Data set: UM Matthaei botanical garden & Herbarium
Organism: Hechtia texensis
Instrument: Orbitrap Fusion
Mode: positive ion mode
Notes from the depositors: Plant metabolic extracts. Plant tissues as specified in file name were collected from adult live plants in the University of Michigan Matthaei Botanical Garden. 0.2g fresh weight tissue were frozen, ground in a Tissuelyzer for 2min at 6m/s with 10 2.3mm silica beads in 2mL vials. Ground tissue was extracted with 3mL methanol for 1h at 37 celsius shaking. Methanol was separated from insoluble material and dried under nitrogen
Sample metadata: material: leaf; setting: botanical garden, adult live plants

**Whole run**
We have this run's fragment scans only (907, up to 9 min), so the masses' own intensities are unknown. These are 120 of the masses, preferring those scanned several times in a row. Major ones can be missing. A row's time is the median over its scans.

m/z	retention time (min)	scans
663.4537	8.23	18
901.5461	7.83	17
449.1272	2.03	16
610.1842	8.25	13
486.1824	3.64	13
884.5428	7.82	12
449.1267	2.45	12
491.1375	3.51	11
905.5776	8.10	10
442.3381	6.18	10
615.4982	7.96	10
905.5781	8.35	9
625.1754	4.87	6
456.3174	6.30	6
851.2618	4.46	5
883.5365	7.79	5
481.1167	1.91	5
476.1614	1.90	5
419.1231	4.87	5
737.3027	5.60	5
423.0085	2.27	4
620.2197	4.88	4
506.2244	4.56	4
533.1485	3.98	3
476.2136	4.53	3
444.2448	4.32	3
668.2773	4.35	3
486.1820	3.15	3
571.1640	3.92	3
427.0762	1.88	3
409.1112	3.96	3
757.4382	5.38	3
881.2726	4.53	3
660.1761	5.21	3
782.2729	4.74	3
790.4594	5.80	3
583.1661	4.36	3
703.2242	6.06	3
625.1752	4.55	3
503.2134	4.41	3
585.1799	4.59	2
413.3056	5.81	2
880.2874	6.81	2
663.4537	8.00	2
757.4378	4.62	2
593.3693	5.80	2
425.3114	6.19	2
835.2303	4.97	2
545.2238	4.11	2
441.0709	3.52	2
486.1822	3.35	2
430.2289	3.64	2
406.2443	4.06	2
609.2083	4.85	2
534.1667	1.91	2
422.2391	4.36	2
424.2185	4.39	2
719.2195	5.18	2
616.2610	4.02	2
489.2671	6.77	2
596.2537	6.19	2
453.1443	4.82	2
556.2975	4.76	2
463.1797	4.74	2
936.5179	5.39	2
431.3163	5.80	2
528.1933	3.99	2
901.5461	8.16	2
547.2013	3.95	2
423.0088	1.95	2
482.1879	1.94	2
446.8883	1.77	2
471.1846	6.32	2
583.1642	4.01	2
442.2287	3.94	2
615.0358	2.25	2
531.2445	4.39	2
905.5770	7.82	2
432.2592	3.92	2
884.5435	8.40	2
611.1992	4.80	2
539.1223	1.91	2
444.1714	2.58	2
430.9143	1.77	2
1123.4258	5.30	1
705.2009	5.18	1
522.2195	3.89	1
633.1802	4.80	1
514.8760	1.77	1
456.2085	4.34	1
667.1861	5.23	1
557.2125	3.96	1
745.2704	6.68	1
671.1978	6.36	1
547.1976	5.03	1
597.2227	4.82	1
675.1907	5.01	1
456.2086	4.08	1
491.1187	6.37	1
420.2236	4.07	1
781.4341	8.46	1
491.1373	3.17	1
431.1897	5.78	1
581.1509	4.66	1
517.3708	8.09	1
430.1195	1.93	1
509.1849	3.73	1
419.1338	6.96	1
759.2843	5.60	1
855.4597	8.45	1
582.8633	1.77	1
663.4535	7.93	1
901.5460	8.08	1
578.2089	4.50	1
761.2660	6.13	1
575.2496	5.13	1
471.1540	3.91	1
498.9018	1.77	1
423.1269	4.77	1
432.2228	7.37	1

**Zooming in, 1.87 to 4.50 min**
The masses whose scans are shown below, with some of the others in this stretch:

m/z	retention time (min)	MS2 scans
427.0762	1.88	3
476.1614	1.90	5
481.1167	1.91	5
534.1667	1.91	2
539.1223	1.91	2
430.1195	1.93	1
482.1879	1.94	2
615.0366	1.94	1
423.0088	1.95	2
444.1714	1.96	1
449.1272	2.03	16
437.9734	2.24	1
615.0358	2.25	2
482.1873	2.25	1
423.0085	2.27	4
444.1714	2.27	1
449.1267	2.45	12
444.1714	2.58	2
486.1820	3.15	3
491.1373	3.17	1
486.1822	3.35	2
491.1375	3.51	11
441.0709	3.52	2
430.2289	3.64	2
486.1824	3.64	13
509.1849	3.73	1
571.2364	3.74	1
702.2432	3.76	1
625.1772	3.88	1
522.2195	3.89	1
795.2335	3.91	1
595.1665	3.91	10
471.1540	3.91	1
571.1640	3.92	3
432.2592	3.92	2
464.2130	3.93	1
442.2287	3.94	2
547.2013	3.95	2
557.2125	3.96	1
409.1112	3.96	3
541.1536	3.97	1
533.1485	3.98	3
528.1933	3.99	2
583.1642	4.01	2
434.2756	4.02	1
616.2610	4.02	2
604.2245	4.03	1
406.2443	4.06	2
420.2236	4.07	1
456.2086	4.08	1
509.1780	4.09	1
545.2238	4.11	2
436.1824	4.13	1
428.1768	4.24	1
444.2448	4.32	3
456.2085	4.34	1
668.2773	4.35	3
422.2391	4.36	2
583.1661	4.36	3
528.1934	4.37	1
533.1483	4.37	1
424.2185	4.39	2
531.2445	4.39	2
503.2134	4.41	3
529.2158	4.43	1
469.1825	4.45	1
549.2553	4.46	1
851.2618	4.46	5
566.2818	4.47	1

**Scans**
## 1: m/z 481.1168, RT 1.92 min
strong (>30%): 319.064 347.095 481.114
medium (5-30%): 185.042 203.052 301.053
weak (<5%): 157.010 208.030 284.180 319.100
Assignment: C16H26NaO15+; most likely C16H26O15 as [M+Na]+. No structure assigned. Confidence 1.00.
Ranked candidates for C16H26O15 [M+Na]+: O=C(O)CC(O)C(=O)OCC1OC(O)C(O)C(O)C1OC1OC(CO)C(O)C(O)C1O, p=0.13 | O=C(O)CC(O)C(=O)OCC1(OC2OC(CO)C(O)C(O)C2O)OC(CO)C(O)C1O, p=0.06 | O=C(O)CC(OC1OC(COC2OC(CO)C(O)C(O)C2O)C(O)C(O)C1O)C(=O)O, p=0.05 | something else, p=0.76
Fragment ions: 185.042 C6H10NaO5+ | 203.052 C6H12NaO6+ | 301.053 C10H14NaO9+ | 319.064 C10H16NaO10+ | 319.100 C11H20NaO9+ | 347.095 C12H20NaO10+ | 481.114 precursor

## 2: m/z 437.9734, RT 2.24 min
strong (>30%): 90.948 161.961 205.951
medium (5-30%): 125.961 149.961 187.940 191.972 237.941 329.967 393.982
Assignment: Likely inorganic or metal-containing ion. Confidence 0.80.

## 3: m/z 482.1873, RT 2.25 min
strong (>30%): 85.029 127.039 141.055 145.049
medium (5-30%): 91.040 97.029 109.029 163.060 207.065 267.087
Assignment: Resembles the [M+NH4]+ spectrum of Orcinol gentiobioside (Cc1cc(O)cc(OC2OC(COC3OC(CO)C(O)C(O)C3O)C(O)C(O)C2O)c1, m/z 466.1919); the precursor differs by +O. So [M+NH4]+ of C19H28O13. Probably an extra oxygen (hydroxylated or oxidized form); the site is not known. The formula is firmer than the structure.
Fragment ions: 85.029 C4H5O2+ | 97.029 C5H5O2+ | 109.029 C6H5O2+ | 127.039 C6H7O3+ | 141.055 C7H9O3+ | 145.049 C6H9O4+ | 163.060 C6H11O5+ | 207.065 C11H11O4+

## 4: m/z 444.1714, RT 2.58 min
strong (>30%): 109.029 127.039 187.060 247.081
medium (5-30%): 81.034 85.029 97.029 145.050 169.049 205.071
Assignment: [M+NH4]+ of C16H26O13; a weak lead is CC(=O)OCC1OC(OC2C(COC(C)=O)OC(O)C(O)C2O)C(O)C(O)C1O or something close to it. Confidence 0.51. Class: Organooxygen compounds.
Fragment ions: 81.034 C5H5O+ | 85.029 C4H5O2+ | 97.029 C5H5O2+ | 109.029 C6H5O2+ | 127.039 C6H7O3+ | 145.050 C6H9O4+ | 169.049 C8H9O4+ | 187.060 C8H11O5+ | 205.071 C8H13O6+ | 247.081 C10H15O7+

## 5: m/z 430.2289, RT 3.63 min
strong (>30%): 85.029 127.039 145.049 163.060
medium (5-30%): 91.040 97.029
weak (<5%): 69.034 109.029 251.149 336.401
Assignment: C17H36NO11+; most likely C17H32O11 as [M+NH4]+. No structure assigned. Confidence 0.93. Class: Fatty Acyls.
Ranked candidates for C17H32O11 [M+NH4]+: CCCCCOC1OC(CO)C(OC2OC(CO)C(O)C(O)C2O)C(O)C1O, p=0.06 | CCCC(C)OC1OC(COC2OC(CO)C(O)C(O)C2O)C(O)C(O)C1O, p=0.04 | Isopentyl gentiobioside, CC(C)CCOC1OC(COC2OC(CO)C(O)C(O)C2O)C(O)C(O)C1O, p=0.03 | something else, p=0.87
Fragment ions: 85.029 C4H5O2+ | 91.040 C3H7O3+ | 97.029 C5H5O2+ | 127.039 C6H7O3+ | 145.049 C6H9O4+ | 163.060 C6H11O5+ | 251.149 C11H23O6+

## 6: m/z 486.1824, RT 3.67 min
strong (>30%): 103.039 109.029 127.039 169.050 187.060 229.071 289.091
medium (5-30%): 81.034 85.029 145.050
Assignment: C18H32NO14+; most likely C18H28O14 as [M+NH4]+. No structure assigned. Confidence 0.98.
Fragment ions: 81.034 C5H5O+ | 85.029 C4H5O2+ | 103.039 C4H7O3+ | 109.029 C6H5O2+ | 127.039 C6H7O3+ | 145.050 C6H9O4+ | 169.050 C8H9O4+ | 187.060 C8H11O5+ | 229.071 C10H13O6+ | 289.091 C12H17O8+

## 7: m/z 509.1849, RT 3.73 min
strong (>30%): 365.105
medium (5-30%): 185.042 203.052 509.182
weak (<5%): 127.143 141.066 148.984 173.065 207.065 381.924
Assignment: Ion formula probably C19H34NaO14+. Confidence 0.73.
Ranked candidates for C19H34O14 [M+Na]+: CC1C(OC2C(OC3C(CO)OC(O)C(O)C3O)OC(CO)C(O)C2O)CC(O)C(O)C1O, p=0.11 | CC1CC(CO)OC(OC2C(CO)OC(OC3C(CO)OC(O)C(O)C3O)C(O)C2O)C1O, p=0.05 | something else, p=0.84
Fragment ions: 185.042 C6H10NaO5+ | 203.052 C6H12NaO6+ | 365.105 C12H22NaO11+ | 509.182 precursor

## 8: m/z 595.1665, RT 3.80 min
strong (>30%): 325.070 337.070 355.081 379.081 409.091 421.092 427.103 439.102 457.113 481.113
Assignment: [M+H]+ of Vicenin 2 (C27H30O15); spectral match. c1(O)ccc(-c2cc(=O)c3c(O)c(C4OC(CO)C(O)C(O)C4O)c(O)c(C4OC(CO)C(O)C(O)C4O)c3o2)cc1. Belongs to Phenylpropanoids and polyketides > Flavonoids.
Fragment ions: 325.070 C18H13O6+ | 337.070 C19H13O6+ | 355.081 C19H15O7+ | 427.103 C22H19O9+ | 457.113 C23H21O10+ | 481.113 C25H21O10+

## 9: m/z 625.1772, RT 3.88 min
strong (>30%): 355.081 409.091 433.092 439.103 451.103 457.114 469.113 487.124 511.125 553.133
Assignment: Composition C28H33O16+; not identified further. Confidence 1.00.
Fragment ions: 355.081 C19H15O7+ | 457.114 C23H21O10+ | 487.124 C24H23O11+ | 511.125 C26H23O11+ | 553.133 C28H25O12+

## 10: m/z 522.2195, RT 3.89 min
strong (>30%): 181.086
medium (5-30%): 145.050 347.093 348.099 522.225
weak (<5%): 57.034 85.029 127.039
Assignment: C22H36NO13+; most likely C22H32O13 as [M+NH4]+. No structure assigned. Confidence 0.94.
Fragment ions: 85.029 C4H5O2+ | 127.039 C6H7O3+ | 145.050 C6H9O4+ | 181.086 C10H13O3+

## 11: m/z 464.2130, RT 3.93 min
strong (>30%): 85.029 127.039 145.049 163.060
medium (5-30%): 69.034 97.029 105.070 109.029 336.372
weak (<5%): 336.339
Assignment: C20H34NO11+; most likely C20H30O11 as [M+NH4]+. No structure assigned. Confidence 0.98. Class: Organooxygen compounds.
Ranked candidates for C20H30O11 [M+NH4]+: OCC1OC(OCC2OC(OCCc3ccccc3)C(O)C(O)C2O)C(O)C(O)C1O, p=0.13 | Phenethyl sophoroside, OCC1OC(OC2C(OCCc3ccccc3)OC(CO)C(O)C2O)C(O)C(O)C1O, p=0.07 | something else, p=0.80
Fragment ions: 69.034 C4H5O+ | 85.029 C4H5O2+ | 97.029 C5H5O2+ | 105.070 C8H9+ | 109.029 C6H5O2+ | 127.039 C6H7O3+ | 145.049 C6H9O4+ | 163.060 C6H11O5+

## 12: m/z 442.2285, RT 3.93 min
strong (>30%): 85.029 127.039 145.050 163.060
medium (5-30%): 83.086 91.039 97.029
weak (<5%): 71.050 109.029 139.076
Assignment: C18H36NO11+; most likely C18H32O11 as [M+NH4]+. No structure assigned. Confidence 0.99. Class: Fatty Acyls.
Fragment ions: 71.050 C4H7O+ | 83.086 C6H11+ | 85.029 C4H5O2+ | 91.039 C3H7O3+ | 97.029 C5H5O2+ | 109.029 C6H5O2+ | 127.039 C6H7O3+ | 139.076 C8H11O2+ | 145.050 C6H9O4+ | 163.060 C6H11O5+

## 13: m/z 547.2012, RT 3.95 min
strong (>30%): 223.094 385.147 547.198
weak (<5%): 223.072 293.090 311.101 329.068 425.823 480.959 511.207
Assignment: Composition C22H36NaO14+; not identified further. Confidence 0.97.
Fragment ions: 223.094 C10H16NaO4+ | 329.068 C8H18NaO12+ | 385.147 C16H26NaO9+ | 547.198 precursor

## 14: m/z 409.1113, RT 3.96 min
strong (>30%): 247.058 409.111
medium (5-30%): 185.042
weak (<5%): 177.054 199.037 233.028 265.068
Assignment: C17H22NaO10+; most likely C17H22O10 as [M+Na]+. No structure assigned. Confidence 0.96.
Fragment ions: 185.042 C6H10NaO5+ | 247.058 C11H12NaO5+ | 409.111 precursor

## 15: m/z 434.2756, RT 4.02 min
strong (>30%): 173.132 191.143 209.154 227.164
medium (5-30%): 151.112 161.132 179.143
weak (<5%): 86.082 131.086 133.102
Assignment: C21H40NO8+; most likely C21H36O8 as [M+NH4]+. No structure assigned. Confidence 0.93.
Fragment ions: 151.112 C10H15O+ | 161.132 C12H17+ | 173.132 C13H17+ | 179.143 C12H19O+ | 191.143 C13H19O+ | 209.154 C13H21O2+ | 227.164 C13H23O3+

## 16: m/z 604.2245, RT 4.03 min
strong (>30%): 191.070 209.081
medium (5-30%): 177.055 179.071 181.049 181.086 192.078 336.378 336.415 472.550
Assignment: C26H38NO15+; most likely C26H34O15 as [M+NH4]+. No structure assigned. Confidence 0.95.
Fragment ions: 177.055 C10H9O3+ | 179.071 C10H11O3+ | 181.049 C9H9O4+ | 181.086 C10H13O3+ | 191.070 C11H11O3+ | 192.078 C11H12O3+• | 209.081 C11H13O4+

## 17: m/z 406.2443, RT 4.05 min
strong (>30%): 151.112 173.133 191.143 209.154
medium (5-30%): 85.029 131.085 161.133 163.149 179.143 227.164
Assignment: C19H36NO8+; most likely C19H32O8 as [M+NH4]+. No structure assigned. Confidence 0.97. Class: Prenol lipids.
Ranked candidates for C19H32O8 [M+NH4]+: CC(=O)CCC1=C(C)C(OC2OC(CO)C(O)C(O)C2O)C(O)CC1(C)C, p=0.20 | something else, p=0.80
Fragment ions: 85.029 C4H5O2+ | 131.085 C10H11+ | 151.112 C10H15O+ | 161.133 C12H17+ | 163.149 C12H19+ | 173.133 C13H17+ | 179.143 C12H19O+ | 191.143 C13H19O+ | 209.154 C13H21O2+ | 227.164 C13H23O3+

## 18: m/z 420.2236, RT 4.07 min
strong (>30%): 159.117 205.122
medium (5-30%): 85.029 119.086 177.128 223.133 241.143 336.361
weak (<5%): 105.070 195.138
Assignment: C19H34NO9+; most likely C19H30O9 as [M+NH4]+. No structure assigned. Confidence 0.97.
Fragment ions: 85.029 C4H5O2+ | 105.070 C8H9+ | 119.086 C9H11+ | 159.117 C12H15+ | 177.128 C12H17O+ | 195.138 C12H19O2+ | 205.122 C13H17O2+ | 223.133 C13H19O3+ | 241.143 C13H21O4+

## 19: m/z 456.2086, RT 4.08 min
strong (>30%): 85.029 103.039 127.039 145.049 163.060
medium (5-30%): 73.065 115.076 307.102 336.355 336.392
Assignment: C18H34NO12+; most likely C18H30O12 as [M+NH4]+. No structure assigned. Confidence 0.98.
Fragment ions: 73.065 C4H9O+ | 85.029 C4H5O2+ | 103.039 C4H7O3+ | 115.076 C6H11O2+ | 127.039 C6H7O3+ | 145.049 C6H9O4+ | 163.060 C6H11O5+ | 307.102 C12H19O9+

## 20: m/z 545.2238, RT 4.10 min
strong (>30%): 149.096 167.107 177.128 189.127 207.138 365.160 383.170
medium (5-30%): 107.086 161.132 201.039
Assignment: Ion formula probably C25H37O13+. Confidence 0.76.
Fragment ions: 107.086 C8H11+ | 149.096 C10H13O+ | 161.132 C12H17+ | 167.107 C10H15O2+ | 177.128 C12H17O+ | 189.127 C13H17O+ | 201.039 C8H9O6+ | 207.138 C13H19O2+ | 365.160 C19H25O7+ | 383.170 C19H27O8+

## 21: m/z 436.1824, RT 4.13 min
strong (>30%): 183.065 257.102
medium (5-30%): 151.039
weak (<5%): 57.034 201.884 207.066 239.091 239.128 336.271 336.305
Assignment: C18H30NO11+; most likely C18H26O11 as [M+NH4]+. No structure assigned. Confidence 0.98.
Fragment ions: 151.039 C8H7O3+ | 183.065 C9H11O4+ | 239.091 C12H15O5+ | 239.128 C13H19O4+ | 257.102 C12H17O6+

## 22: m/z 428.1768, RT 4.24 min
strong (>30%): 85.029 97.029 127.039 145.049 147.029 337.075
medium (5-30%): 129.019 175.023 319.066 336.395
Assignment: Ion formula probably C16H30NO12+. Confidence 0.75.
Fragment ions: 85.029 C4H5O2+ | 97.029 C5H5O2+ | 127.039 C6H7O3+ | 129.019 C5H5O4+ | 145.049 C6H9O4+ | 147.029 C5H7O5+ | 175.023 C6H7O6+

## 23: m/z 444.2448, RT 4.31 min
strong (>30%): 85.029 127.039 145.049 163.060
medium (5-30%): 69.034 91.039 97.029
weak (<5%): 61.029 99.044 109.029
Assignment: C18H38NO11+; most likely C18H34O11 as [M+NH4]+. No structure assigned. Confidence 0.98. Class: Fatty Acyls.
Ranked candidates for C18H34O11 [M+NH4]+: CCCCCCOC1OC(CO)C(OC2OC(CO)C(O)C(O)C2O)C(O)C1O, p=0.25 | CCCCCCOC1OC(COC2OC(CO)C(O)C(O)C2O)C(O)C(O)C1O, p=0.04 | something else, p=0.71
Fragment ions: 69.034 C4H5O+ | 85.029 C4H5O2+ | 91.039 C3H7O3+ | 97.029 C5H5O2+ | 109.029 C6H5O2+ | 127.039 C6H7O3+ | 145.049 C6H9O4+ | 163.060 C6H11O5+

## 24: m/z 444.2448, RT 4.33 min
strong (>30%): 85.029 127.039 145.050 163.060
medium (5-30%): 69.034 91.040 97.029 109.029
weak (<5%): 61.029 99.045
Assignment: C18H38NO11+; most likely C18H34O11 as [M+NH4]+. No structure assigned. Confidence 0.98. Class: Fatty Acyls.
Ranked candidates for C18H34O11 [M+NH4]+: CCCCCCOC1OC(CO)C(OC2OC(CO)C(O)C(O)C2O)C(O)C1O, p=0.25 | CCCCCCOC1OC(COC2OC(CO)C(O)C(O)C2O)C(O)C(O)C1O, p=0.04 | something else, p=0.71
Fragment ions: 61.029 C2H5O2+ | 69.034 C4H5O+ | 85.029 C4H5O2+ | 91.040 C3H7O3+ | 97.029 C5H5O2+ | 109.029 C6H5O2+ | 127.039 C6H7O3+ | 145.050 C6H9O4+ | 163.060 C6H11O5+

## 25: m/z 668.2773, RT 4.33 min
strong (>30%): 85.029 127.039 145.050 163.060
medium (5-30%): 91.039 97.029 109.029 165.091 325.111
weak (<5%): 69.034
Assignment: C28H46NO17+; most likely C28H42O17 as [M+NH4]+. No structure assigned. Confidence 1.00.
Fragment ions: 69.034 C4H5O+ | 85.029 C4H5O2+ | 91.039 C3H7O3+ | 97.029 C5H5O2+ | 109.029 C6H5O2+ | 127.039 C6H7O3+ | 145.050 C6H9O4+ | 163.060 C6H11O5+ | 165.091 C10H13O2+

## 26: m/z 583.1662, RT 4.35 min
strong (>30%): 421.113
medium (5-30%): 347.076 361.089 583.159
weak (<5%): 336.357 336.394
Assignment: C26H31O15+; most likely C26H30O15 as [M+H]+. No structure assigned. A better scan would help confirm this. Confidence 0.72.
Fragment ions: 347.076 C17H15O8+ | 421.113 C20H21O10+

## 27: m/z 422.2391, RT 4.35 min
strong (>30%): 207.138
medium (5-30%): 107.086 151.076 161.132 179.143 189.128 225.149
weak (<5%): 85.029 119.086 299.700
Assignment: C19H36NO9+; most likely C19H32O9 as [M+NH4]+. No structure assigned. A better scan would help confirm this. Confidence 0.91.
Fragment ions: 107.086 C8H11+ | 151.076 C9H11O2+ | 161.132 C12H17+ | 179.143 C12H19O+ | 189.128 C13H17O+ | 207.138 C13H19O2+ | 225.149 C13H21O3+

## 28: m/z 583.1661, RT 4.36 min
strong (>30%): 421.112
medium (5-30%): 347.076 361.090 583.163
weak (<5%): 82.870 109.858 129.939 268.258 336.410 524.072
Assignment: C26H31O15+; most likely C26H30O15 as [M+H]+. No structure assigned. A better scan would help confirm this. Confidence 0.72.
Fragment ions: 347.076 C17H15O8+ | 421.112 C20H21O10+ | 583.163 precursor

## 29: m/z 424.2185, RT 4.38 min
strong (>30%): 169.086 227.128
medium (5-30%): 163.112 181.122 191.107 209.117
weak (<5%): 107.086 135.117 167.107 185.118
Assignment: Composition C18H34NO10+; not identified further. Confidence 1.00.
Fragment ions: 107.086 C8H11+ | 163.112 C11H15O+ | 169.086 C9H13O3+ | 181.122 C11H17O2+ | 185.118 C10H17O3+ | 191.107 C12H15O2+ | 209.117 C12H17O3+ | 227.128 C12H19O4+

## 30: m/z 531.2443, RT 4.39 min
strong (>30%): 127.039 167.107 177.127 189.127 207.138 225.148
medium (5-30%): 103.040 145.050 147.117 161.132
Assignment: Composition C25H39O12+; not identified further. Confidence 0.99.
Fragment ions: 103.040 C4H7O3+ | 127.039 C6H7O3+ | 145.050 C6H9O4+ | 147.117 C11H15+ | 161.132 C12H17+ | 167.107 C10H15O2+ | 177.127 C12H17O+ | 189.127 C13H17O+ | 207.138 C13H19O2+ | 225.148 C13H21O3+

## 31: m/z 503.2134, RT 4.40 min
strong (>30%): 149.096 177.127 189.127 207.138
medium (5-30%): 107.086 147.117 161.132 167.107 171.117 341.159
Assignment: Ion formula probably C23H35O12+. Confidence 0.90.
Fragment ions: 107.086 C8H11+ | 147.117 C11H15+ | 149.096 C10H13O+ | 161.132 C12H17+ | 167.107 C10H15O2+ | 171.117 C13H15+ | 177.127 C12H17O+ | 189.127 C13H17O+ | 207.138 C13H19O2+ | 341.159 C17H25O7+

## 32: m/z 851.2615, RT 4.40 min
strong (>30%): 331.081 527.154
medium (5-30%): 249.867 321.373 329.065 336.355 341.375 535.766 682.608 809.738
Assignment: C39H47O21+; most likely C39H46O21 as [M+H]+. No structure assigned. Confidence 0.84. Class: Flavonoids. A better scan would help confirm this.
Fragment ions: 329.065 C17H13O7+ | 331.081 C17H15O7+ | 527.154 C27H27O11+

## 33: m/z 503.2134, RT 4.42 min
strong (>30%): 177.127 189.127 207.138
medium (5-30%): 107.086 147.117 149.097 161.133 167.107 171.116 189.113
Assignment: Ion formula probably C23H35O12+. Confidence 0.90.
Fragment ions: 107.086 C8H11+ | 147.117 C11H15+ | 149.097 C10H13O+ | 161.133 C12H17+ | 167.107 C10H15O2+ | 171.116 C13H15+ | 177.127 C12H17O+ | 189.113 C9H17O4+ | 189.127 C13H17O+ | 207.138 C13H19O2+

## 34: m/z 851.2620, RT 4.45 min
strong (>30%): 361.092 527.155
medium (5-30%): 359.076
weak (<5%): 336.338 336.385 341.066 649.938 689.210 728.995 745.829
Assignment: C39H47O21+; most likely C39H46O21 as [M+H]+. No structure assigned. Confidence 0.81. Class: Flavonoids. A better scan would help confirm this.
Fragment ions: 341.066 C18H13O7+ | 359.076 C18H15O8+ | 361.092 C18H17O8+ | 527.155 C27H27O11+

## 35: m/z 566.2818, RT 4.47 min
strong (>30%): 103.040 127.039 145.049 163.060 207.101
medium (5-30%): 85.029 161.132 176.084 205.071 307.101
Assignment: Composition C25H44NO13+; not identified further. Confidence 1.00.
Fragment ions: 85.029 C4H5O2+ | 103.040 C4H7O3+ | 127.039 C6H7O3+ | 145.049 C6H9O4+ | 161.132 C12H17+ | 163.060 C6H11O5+ | 176.084 C11H12O2+• | 205.071 C8H13O6+ | 207.101 C12H15O3+ | 307.101 C22H13NO+•

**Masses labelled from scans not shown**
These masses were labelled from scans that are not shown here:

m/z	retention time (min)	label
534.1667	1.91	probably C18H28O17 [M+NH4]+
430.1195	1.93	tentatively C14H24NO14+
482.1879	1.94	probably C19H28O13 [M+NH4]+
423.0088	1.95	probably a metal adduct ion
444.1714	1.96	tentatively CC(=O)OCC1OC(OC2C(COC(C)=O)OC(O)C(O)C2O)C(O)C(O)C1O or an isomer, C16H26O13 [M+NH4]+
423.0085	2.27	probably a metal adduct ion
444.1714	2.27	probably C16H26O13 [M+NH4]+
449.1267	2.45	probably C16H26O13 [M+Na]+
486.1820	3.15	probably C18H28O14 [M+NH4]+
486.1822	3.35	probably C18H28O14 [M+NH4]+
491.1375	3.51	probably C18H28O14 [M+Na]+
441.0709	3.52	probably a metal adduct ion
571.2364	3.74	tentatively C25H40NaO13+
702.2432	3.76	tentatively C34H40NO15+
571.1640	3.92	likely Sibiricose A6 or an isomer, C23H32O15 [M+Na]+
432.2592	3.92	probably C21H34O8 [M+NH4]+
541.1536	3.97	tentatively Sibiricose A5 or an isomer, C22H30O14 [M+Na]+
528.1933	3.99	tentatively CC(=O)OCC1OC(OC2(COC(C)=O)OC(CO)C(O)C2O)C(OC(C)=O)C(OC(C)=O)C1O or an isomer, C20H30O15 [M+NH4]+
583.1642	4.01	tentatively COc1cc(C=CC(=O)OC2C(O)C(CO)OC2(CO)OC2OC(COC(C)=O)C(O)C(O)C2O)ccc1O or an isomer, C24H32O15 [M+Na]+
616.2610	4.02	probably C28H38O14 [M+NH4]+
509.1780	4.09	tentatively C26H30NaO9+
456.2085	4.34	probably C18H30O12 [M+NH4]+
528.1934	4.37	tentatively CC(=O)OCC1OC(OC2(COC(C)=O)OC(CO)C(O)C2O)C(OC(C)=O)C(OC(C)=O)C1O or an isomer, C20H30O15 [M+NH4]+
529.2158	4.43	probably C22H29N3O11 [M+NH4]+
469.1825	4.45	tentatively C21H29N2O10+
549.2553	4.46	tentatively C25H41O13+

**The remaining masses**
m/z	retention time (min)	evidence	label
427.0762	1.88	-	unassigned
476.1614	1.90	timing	probably [M+NH4]+ of the molecule that gives 481.1167 (C16H26O15)
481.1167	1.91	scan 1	probably C16H26O15 [M+Na]+
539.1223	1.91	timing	probably [M+Na]+ of the molecule that gives 534.1667 (C18H28O17)
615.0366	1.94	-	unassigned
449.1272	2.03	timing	probably [M+Na]+ of the molecule that gives 444.1714 (C16H26O13)
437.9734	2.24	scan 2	probably an inorganic or metal-containing ion
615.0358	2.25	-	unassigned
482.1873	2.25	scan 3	probably C19H28O13 [M+NH4]+
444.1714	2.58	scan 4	tentatively CC(=O)OCC1OC(OC2C(COC(C)=O)OC(O)C(O)C2O)C(O)C(O)C1O or an isomer, C16H26O13 [M+NH4]+
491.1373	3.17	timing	probably [M+Na]+ of the molecule that gives 486.1820 (C18H28O14)
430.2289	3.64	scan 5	probably C17H32O11 [M+NH4]+
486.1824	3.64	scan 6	probably C18H28O14 [M+NH4]+
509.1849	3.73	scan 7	tentatively C19H34NaO14+
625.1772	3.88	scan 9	C28H33O16+
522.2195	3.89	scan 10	probably C22H32O13 [M+NH4]+
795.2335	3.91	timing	probably [2M+Na]+ of the molecule that gives 409.1112 (C17H22O10)
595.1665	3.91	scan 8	putatively Vicenin 2, C27H30O15 [M+H]+
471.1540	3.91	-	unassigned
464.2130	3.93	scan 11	probably C20H30O11 [M+NH4]+
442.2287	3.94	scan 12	probably C18H32O11 [M+NH4]+
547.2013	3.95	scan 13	C22H36NaO14+
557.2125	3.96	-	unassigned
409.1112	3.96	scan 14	probably C17H22O10 [M+Na]+
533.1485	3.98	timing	probably [M+Na]+ of the molecule that gives 528.1933 (C20H30O15)
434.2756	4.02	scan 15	probably C21H36O8 [M+NH4]+
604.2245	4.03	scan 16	probably C26H34O15 [M+NH4]+
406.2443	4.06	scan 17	probably C19H32O8 [M+NH4]+
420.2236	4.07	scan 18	probably C19H30O9 [M+NH4]+
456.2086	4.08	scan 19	probably C18H30O12 [M+NH4]+
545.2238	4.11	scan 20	tentatively C25H37O13+
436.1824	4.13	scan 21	probably C18H26O11 [M+NH4]+
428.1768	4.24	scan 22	tentatively C16H30NO12+
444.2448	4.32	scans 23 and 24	probably C18H34O11 [M+NH4]+
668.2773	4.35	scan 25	probably C28H42O17 [M+NH4]+
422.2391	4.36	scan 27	probably C19H32O9 [M+NH4]+
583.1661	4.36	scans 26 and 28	probably C26H30O15 [M+H]+
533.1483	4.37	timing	probably [M+Na]+ of the molecule that gives 528.1934 (C20H30O15)
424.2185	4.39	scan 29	C18H34NO10+
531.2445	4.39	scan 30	C25H39O12+
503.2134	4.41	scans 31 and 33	tentatively C23H35O12+
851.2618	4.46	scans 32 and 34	probably C39H46O21 [M+H]+
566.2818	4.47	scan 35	C25H44NO13+

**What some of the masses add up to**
- At 1.91 min, 2 masses probably come from one molecule, C16H26O15: 481.1167 [M+Na]+ and 476.1614 [M+NH4]+.
- At 1.91 min, 2 masses probably come from one molecule, C18H28O17: 534.1667 [M+NH4]+ and 539.1223 [M+Na]+.
- At 1.96 min, 2 masses probably come from one molecule, tentatively CC(=O)OCC1OC(OC2C(COC(C)=O)OC(O)C(O)C2O)C(O)C(O)C1O or an isomer (C16H26O13): 444.1714 [M+NH4]+ and 449.1272 [M+Na]+.
- At 3.15 min, 2 masses probably come from one molecule, C18H28O14: 486.1820 [M+NH4]+ and 491.1373 [M+Na]+.
- At 3.96 min, 2 masses probably come from one molecule, C17H22O10: 409.1112 [M+Na]+ and 795.2335 [2M+Na]+.
- At 3.99 min, 2 masses probably come from one molecule, tentatively CC(=O)OCC1OC(OC2(COC(C)=O)OC(CO)C(O)C2O)C(OC(C)=O)C(OC(C)=O)C1O or an isomer (C20H30O15): 528.1933 [M+NH4]+ and 533.1485 [M+Na]+.
- At 4.37 min, 2 masses probably come from one molecule, tentatively CC(=O)OCC1OC(OC2(COC(C)=O)OC(CO)C(O)C2O)C(OC(C)=O)C(OC(C)=O)C1O or an isomer (C20H30O15): 528.1934 [M+NH4]+ and 533.1483 [M+Na]+.